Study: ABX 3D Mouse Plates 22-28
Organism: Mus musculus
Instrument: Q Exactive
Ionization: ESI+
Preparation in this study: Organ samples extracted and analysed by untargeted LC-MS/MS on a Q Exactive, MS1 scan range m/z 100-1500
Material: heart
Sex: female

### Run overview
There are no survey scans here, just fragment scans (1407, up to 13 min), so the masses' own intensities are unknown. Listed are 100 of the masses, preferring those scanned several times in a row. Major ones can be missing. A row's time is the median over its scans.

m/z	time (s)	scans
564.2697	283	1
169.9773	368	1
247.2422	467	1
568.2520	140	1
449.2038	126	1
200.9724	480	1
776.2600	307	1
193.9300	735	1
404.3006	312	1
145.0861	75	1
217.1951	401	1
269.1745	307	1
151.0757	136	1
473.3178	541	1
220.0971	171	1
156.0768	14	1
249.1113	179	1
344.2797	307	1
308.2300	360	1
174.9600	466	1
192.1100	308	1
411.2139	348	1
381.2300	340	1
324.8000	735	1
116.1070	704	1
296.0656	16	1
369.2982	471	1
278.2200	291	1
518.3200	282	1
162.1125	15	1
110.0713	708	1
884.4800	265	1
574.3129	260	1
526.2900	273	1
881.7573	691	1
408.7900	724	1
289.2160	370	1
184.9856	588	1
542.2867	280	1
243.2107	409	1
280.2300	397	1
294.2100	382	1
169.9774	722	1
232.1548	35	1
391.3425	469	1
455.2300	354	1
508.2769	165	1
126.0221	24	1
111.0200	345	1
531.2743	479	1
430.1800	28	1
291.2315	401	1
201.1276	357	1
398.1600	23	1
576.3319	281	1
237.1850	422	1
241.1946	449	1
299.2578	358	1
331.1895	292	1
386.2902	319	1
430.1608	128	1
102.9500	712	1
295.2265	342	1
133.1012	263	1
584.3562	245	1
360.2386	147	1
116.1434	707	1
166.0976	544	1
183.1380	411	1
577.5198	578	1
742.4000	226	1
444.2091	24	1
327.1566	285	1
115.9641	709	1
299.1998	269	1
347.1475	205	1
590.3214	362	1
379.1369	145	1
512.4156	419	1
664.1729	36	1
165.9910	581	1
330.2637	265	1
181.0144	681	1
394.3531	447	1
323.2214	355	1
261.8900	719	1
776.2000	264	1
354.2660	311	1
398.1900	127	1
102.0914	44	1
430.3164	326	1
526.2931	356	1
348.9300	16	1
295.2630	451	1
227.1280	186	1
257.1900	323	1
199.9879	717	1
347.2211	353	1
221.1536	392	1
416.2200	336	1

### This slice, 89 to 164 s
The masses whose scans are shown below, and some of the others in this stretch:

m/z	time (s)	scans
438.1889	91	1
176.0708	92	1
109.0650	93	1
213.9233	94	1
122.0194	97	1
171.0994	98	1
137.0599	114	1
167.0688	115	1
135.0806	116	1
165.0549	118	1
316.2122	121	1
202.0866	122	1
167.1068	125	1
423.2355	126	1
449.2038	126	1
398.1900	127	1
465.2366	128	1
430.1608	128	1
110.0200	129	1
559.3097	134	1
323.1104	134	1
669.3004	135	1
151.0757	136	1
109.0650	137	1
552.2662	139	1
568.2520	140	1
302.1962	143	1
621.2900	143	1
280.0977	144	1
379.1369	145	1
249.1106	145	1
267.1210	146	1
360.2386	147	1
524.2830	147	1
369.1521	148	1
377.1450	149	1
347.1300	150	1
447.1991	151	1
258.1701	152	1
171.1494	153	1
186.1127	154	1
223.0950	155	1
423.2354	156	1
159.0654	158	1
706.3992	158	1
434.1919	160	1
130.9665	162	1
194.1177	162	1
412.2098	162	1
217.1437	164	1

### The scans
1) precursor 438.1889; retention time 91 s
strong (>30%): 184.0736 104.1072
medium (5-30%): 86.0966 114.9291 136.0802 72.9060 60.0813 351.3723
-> Low-mass fragments fit 104.1072 C5H14NO+, 86.0966 C5H12N+, 60.0813 C3H10N+. Often a marker: 104.1072 (choline); isomers are possible. Ranked ion formulas (unconfirmed): C23H29NNaO6+ 0.16. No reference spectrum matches.

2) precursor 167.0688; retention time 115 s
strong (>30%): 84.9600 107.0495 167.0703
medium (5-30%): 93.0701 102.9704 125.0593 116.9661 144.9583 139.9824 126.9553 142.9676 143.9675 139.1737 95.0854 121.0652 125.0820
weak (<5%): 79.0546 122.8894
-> Best ion formula, uncertain: C9H11O3+.

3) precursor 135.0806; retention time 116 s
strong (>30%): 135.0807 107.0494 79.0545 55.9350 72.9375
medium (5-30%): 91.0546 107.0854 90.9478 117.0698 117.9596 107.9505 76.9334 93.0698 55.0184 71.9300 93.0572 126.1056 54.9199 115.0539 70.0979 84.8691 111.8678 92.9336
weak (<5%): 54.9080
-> The ion is C9H11O+. This scan alone may not settle the call. Confidence 0.98.
Annotated peaks: 55.0184 C3H3O+ loss of C6H8; 79.0545 C6H7+ loss of C3H4O; 91.0546 C7H7+ loss of C2H4O; 93.0698 C7H9+ loss of C2H2O; 107.0494 C7H7O+ loss of C2H4; 107.0854 C8H11+ loss of CO; 117.0698 C9H9+ loss of H2O; 135.0807 C9H11O+ (precursor)

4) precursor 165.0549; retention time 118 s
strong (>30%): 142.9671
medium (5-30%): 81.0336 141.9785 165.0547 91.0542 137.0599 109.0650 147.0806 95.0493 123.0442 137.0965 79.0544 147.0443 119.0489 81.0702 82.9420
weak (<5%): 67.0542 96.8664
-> The ion is C9H9O3+.

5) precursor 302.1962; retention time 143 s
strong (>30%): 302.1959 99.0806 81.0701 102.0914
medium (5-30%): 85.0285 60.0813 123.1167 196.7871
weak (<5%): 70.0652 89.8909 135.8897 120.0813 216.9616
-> Likely formula C15H27NO5 ([M+H]+, ion C15H28NO5+). Confidence 0.71.
Annotated peaks: 60.0813 C3H10N+; 70.0652 C4H8N+; 81.0701 C6H9+; 85.0285 C4H5O2+; 99.0806 C6H11O+; 102.0914 C5H12NO+; 120.0813 C8H10N+; 123.1167 C9H15+ loss of C6H13NO5; 302.1959 C15H28NO5+ (precursor)

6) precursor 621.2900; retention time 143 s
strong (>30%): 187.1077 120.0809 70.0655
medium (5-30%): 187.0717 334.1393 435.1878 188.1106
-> Best ion formula, uncertain: C28H41N6O10+. Confidence 0.69.
Annotated peaks: 70.0655 C4H8N+; 120.0809 C8H10N+; 187.0717 C7H11N2O4+; 187.1077 C8H15N2O3+; 334.1393 C16H20N3O5+; 435.1878 C20H27N4O7+ loss of C8H14N2O3

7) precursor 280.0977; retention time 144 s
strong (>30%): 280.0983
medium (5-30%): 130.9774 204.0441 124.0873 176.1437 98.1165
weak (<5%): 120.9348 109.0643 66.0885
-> Tentatively CN(CCCc1ccccc1)CCS(=O)(=O)O (C12H19NO3S, [M+Na]+).

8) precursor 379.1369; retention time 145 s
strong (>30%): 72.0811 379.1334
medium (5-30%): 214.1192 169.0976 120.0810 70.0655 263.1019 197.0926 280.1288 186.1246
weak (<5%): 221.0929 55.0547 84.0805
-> Low-mass fragments fit 169.0976 C8H13N2O2+, 120.0810 C8H10N+, 72.0811 C4H10N+, 70.0655 C4H8N+. No formula scored well. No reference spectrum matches.

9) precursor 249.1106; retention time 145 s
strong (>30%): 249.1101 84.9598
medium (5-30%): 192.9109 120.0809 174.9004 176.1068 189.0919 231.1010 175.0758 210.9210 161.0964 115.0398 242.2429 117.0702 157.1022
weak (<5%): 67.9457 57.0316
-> Likely inorganic or metal-containing ion. This scan alone may not settle the call. Confidence 0.78.

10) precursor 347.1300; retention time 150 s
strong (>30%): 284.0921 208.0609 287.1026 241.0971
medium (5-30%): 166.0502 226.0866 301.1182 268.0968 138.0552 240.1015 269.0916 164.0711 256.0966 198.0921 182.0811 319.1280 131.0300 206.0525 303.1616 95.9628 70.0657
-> Low-mass fragments fit 138.0552 C7H8NO2+, 70.0657 C4H8N+. No formula scored well. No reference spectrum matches.

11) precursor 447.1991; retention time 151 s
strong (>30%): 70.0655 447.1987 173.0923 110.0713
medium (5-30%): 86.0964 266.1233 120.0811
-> Low-mass fragments fit 173.0923 C7H13N2O3+, 120.0811 C8H10N+, 110.0713 C5H8N3+, 86.0964 C5H12N+, 70.0655 C4H8N+. Often a marker: 110.0713 (histidine immonium), 70.0655 (proline immonium); isomers are possible. Ranked ion formulas (unconfirmed): C20H27N6O6+ 0.30. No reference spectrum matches.

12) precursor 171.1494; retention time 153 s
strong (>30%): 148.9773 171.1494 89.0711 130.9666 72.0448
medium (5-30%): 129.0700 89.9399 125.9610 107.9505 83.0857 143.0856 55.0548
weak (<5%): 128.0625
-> Best ion formula, uncertain: C9H19N2O+.

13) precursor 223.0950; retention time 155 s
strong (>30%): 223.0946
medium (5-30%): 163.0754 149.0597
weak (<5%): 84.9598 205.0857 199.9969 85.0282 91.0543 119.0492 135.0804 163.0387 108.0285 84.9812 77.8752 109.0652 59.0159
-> Precursor loses H2O to 205.0857. Low-mass fragments fit 135.0804 C9H11O+, 109.0652 C7H9O+, 91.0543 C7H7+, 85.0282 C4H5O2+. Often a marker: 91.0543 (benzyl or tropylium); isomers are possible. No formula scored well. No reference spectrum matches.

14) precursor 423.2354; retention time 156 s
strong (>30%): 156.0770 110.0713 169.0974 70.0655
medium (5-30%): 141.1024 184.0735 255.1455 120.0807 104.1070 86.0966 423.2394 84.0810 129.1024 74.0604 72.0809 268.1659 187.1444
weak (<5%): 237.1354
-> Likely formula C19H30N6O5 ([M+H]+, ion C19H31N6O5+). Confidence 0.84. Likely class: Polypeptides.
Possible structures for C19H30N6O5 [M+H]+ (probability): CC(NC(=O)C1CCCN1)C(=O)NC(C(=O)NC(Cc1cnc[nH]1)C(=O)O)C(C)C (in silico) 13%; CC(N)C(=O)N1CCCC1C(=O)NC(C(=O)NC(Cc1cnc[nH]1)C(=O)O)C(C)C (in silico) 8%; other 79%
Annotated peaks: 70.0655 C4H8N+; 72.0809 C4H10N+; 74.0604 C3H8NO+; 84.0810 C5H10N+; 86.0966 C5H12N+; 104.1070 C5H14NO+; 110.0713 C5H8N3+; 120.0807 C8H10N+; 129.1024 C6H13N2O+; 141.1024 C7H13N2O+; 156.0770 C6H10N3O2+; 169.0974 C8H13N2O2+; 187.1444 C9H19N2O2+; 237.1354 C11H17N4O2+ loss of C8H14N2O3; 255.1455 C11H19N4O3+ loss of C8H12N2O2; 268.1659 C13H22N3O3+ loss of C6H9N3O2; 423.2394 C19H31N6O5+ (precursor)

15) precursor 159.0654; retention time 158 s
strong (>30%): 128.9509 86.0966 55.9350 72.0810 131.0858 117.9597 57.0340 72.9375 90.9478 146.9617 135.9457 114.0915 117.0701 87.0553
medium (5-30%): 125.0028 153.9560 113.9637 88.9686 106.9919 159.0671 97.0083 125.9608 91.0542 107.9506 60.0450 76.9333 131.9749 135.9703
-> Low-mass fragments fit 91.0542 C7H7+, 87.0553 C3H7N2O+, 57.0340 C3H5O+. No formula scored well. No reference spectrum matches.

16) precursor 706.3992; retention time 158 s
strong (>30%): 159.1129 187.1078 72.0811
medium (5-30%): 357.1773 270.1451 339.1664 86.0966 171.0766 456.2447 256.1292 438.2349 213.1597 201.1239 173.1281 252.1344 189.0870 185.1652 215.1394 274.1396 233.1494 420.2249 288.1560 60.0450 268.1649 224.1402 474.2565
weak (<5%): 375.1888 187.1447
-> Likely formula C30H55N7O12 ([M+H]+, ion C30H56N7O12+). Confidence 0.74.
Possible structures for C30H55N7O12 [M+H]+ (probability): CC(C)CC(NC(=O)C(NC(=O)C(CO)NC(=O)C(NC(=O)C(NC(=O)C(N)CO)C(C)C)C(C)O)C(C)C)C(=O)NC(C(=O)O)C(C)O (in silico) 17%; other 83%
Annotated peaks: 60.0450 C2H6NO+; 72.0811 C4H10N+; 86.0966 C5H12N+; 159.1129 C7H15N2O2+; 171.0766 C7H11N2O3+; 173.1281 C8H17N2O2+; 185.1652 C10H21N2O+; 187.1078 C8H15N2O3+; 187.1447 C9H19N2O2+; 189.0870 C7H13N2O4+; 201.1239 C9H17N2O3+; 213.1597 C11H21N2O2+; 215.1394 C10H19N2O3+; 224.1402 C11H18N3O2+; 233.1494 C10H21N2O4+; 252.1344 C12H18N3O3+; 256.1292 C11H18N3O4+; 268.1649 C13H22N3O3+; 270.1451 C12H20N3O4+; 274.1396 C11H20N3O5+; 375.1888 C15H27N4O7+; 420.2249 C19H34NO9+

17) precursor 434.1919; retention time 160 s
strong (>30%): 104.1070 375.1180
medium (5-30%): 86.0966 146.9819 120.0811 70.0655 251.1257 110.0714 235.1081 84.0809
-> A weak lead: LPC 9:1;O, C17H34NO8P, [M+Na]+. Confidence 0.51.
Annotated peaks: 70.0655 C4H8N+; 84.0809 C5H10N+; 86.0966 C5H12N+; 104.1070 C5H14NO+; 120.0811 C8H10N+; 146.9819 C2H5NaO4P+; 235.1081 C8H21NaO4P+ loss of C9H13NO4; 251.1257 C12H20NaO4+ loss of C5H14NO4P; 375.1180 C14H25NaO8P+ loss of C3H9N

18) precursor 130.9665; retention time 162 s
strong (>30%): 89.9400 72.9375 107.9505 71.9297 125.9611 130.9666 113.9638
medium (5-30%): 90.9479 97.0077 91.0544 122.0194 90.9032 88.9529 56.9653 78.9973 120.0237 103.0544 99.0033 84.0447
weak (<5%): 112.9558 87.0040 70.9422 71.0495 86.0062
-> Likely iron adduct ion: FeC2H5NO2+. Confidence 0.97.

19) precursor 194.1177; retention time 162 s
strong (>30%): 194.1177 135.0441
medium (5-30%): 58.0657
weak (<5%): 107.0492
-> Tentatively (4-carboxyphenyl)methyl-trimethylazanium, C[N+](C)(C)Cc1ccc(C(=O)O)cc1 (C11H16NO2, [M]+). Confidence 0.57.
Possible structures for C11H16NO2 [M]+ (probability): (4-carboxyphenyl)methyl-trimethylazanium, C[N+](C)(C)Cc1ccc(C(=O)O)cc1 57%; (3-carboxyphenyl)methyl-trimethylazanium, C[N+](C)(C)Cc1cccc(C(=O)O)c1 6%; other 37%
Annotated peaks: 58.0657 C3H8N+ loss of C8H8O2; 107.0492 C7H7O+ loss of C4H9NO; 135.0441 C8H7O2+ loss of C3H9N; 194.1177 C11H16NO2+ (precursor)

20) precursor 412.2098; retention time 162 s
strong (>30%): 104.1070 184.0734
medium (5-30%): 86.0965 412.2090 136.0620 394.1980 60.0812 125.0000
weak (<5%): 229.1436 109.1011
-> Elutes with scan 17, and the two masses fit one molecule, C17H34NO8P, as [M+Na]+ there and [M+H]+ here. A weak lead: LPC 9:1;O, C17H34NO8P, [M+H]+. Confidence 0.75.
Annotated peaks: 60.0812 C3H10N+; 86.0965 C5H12N+; 104.1070 C5H14NO+; 109.1011 C8H13+; 125.0000 C2H6O4P+; 184.0734 C5H15NO4P+; 229.1436 C12H21O4+ loss of C5H14NO4P; 394.1980 C17H33NO7P+ loss of H2O; 412.2090 C17H35NO8P+ (precursor)

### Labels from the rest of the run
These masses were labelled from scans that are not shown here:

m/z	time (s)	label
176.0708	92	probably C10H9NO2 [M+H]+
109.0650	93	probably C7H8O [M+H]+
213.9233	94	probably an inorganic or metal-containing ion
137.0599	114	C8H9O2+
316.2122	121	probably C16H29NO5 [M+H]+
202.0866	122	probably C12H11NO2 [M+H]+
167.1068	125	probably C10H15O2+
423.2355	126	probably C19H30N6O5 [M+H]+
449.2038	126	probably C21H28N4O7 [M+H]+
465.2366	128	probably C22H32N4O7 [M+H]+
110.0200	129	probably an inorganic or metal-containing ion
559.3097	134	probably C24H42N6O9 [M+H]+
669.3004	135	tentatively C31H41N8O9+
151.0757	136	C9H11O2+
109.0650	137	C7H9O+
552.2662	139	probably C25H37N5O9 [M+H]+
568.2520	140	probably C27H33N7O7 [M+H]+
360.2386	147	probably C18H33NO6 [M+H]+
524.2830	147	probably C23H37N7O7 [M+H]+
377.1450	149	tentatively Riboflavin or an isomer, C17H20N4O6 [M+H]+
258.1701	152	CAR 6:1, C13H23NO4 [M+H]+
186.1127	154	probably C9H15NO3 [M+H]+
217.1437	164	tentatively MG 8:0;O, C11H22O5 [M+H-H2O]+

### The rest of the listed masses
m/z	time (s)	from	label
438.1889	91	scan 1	unassigned
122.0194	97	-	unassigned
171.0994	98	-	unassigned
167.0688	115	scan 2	tentatively C9H11O3+
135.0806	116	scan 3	probably C9H11O+
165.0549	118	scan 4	probably C9H9O3+
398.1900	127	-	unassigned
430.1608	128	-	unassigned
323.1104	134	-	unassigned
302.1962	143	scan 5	probably C15H27NO5 [M+H]+
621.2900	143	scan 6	tentatively C28H41N6O10+
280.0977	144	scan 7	tentatively CN(CCCc1ccccc1)CCS(=O)(=O)O, C12H19NO3S [M+Na]+
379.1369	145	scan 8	unassigned
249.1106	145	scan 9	probably an inorganic or metal-containing ion
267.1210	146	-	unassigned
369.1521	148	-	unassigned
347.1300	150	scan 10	unassigned
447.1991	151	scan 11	unassigned
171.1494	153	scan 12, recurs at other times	tentatively C9H19N2O+ (perhaps background, or a peak's tail)
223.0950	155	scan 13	unassigned
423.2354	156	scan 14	probably C19H30N6O5 [M+H]+
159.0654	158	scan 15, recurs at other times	unassigned (perhaps background, or a peak's tail)
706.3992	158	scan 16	probably C30H55N7O12 [M+H]+
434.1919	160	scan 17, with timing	probably [M+Na]+ of the molecule that gives 412.2098 (tentatively LPC 9:1;O)
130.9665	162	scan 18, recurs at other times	probably an iron adduct ion (perhaps background, or a peak's tail)
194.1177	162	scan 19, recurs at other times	tentatively (4-carboxyphenyl)methyl-trimethylazanium, C11H16NO2 [M]+, usually a lab contaminant (perhaps background, or a peak's tail)
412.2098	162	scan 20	tentatively LPC 9:1;O, C17H34NO8P [M+H]+

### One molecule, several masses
- At 162 s, 2 masses probably come from one molecule, tentatively LPC 9:1;O (C17H34NO8P): 412.2098 [M+H]+ and 434.1919 [M+Na]+.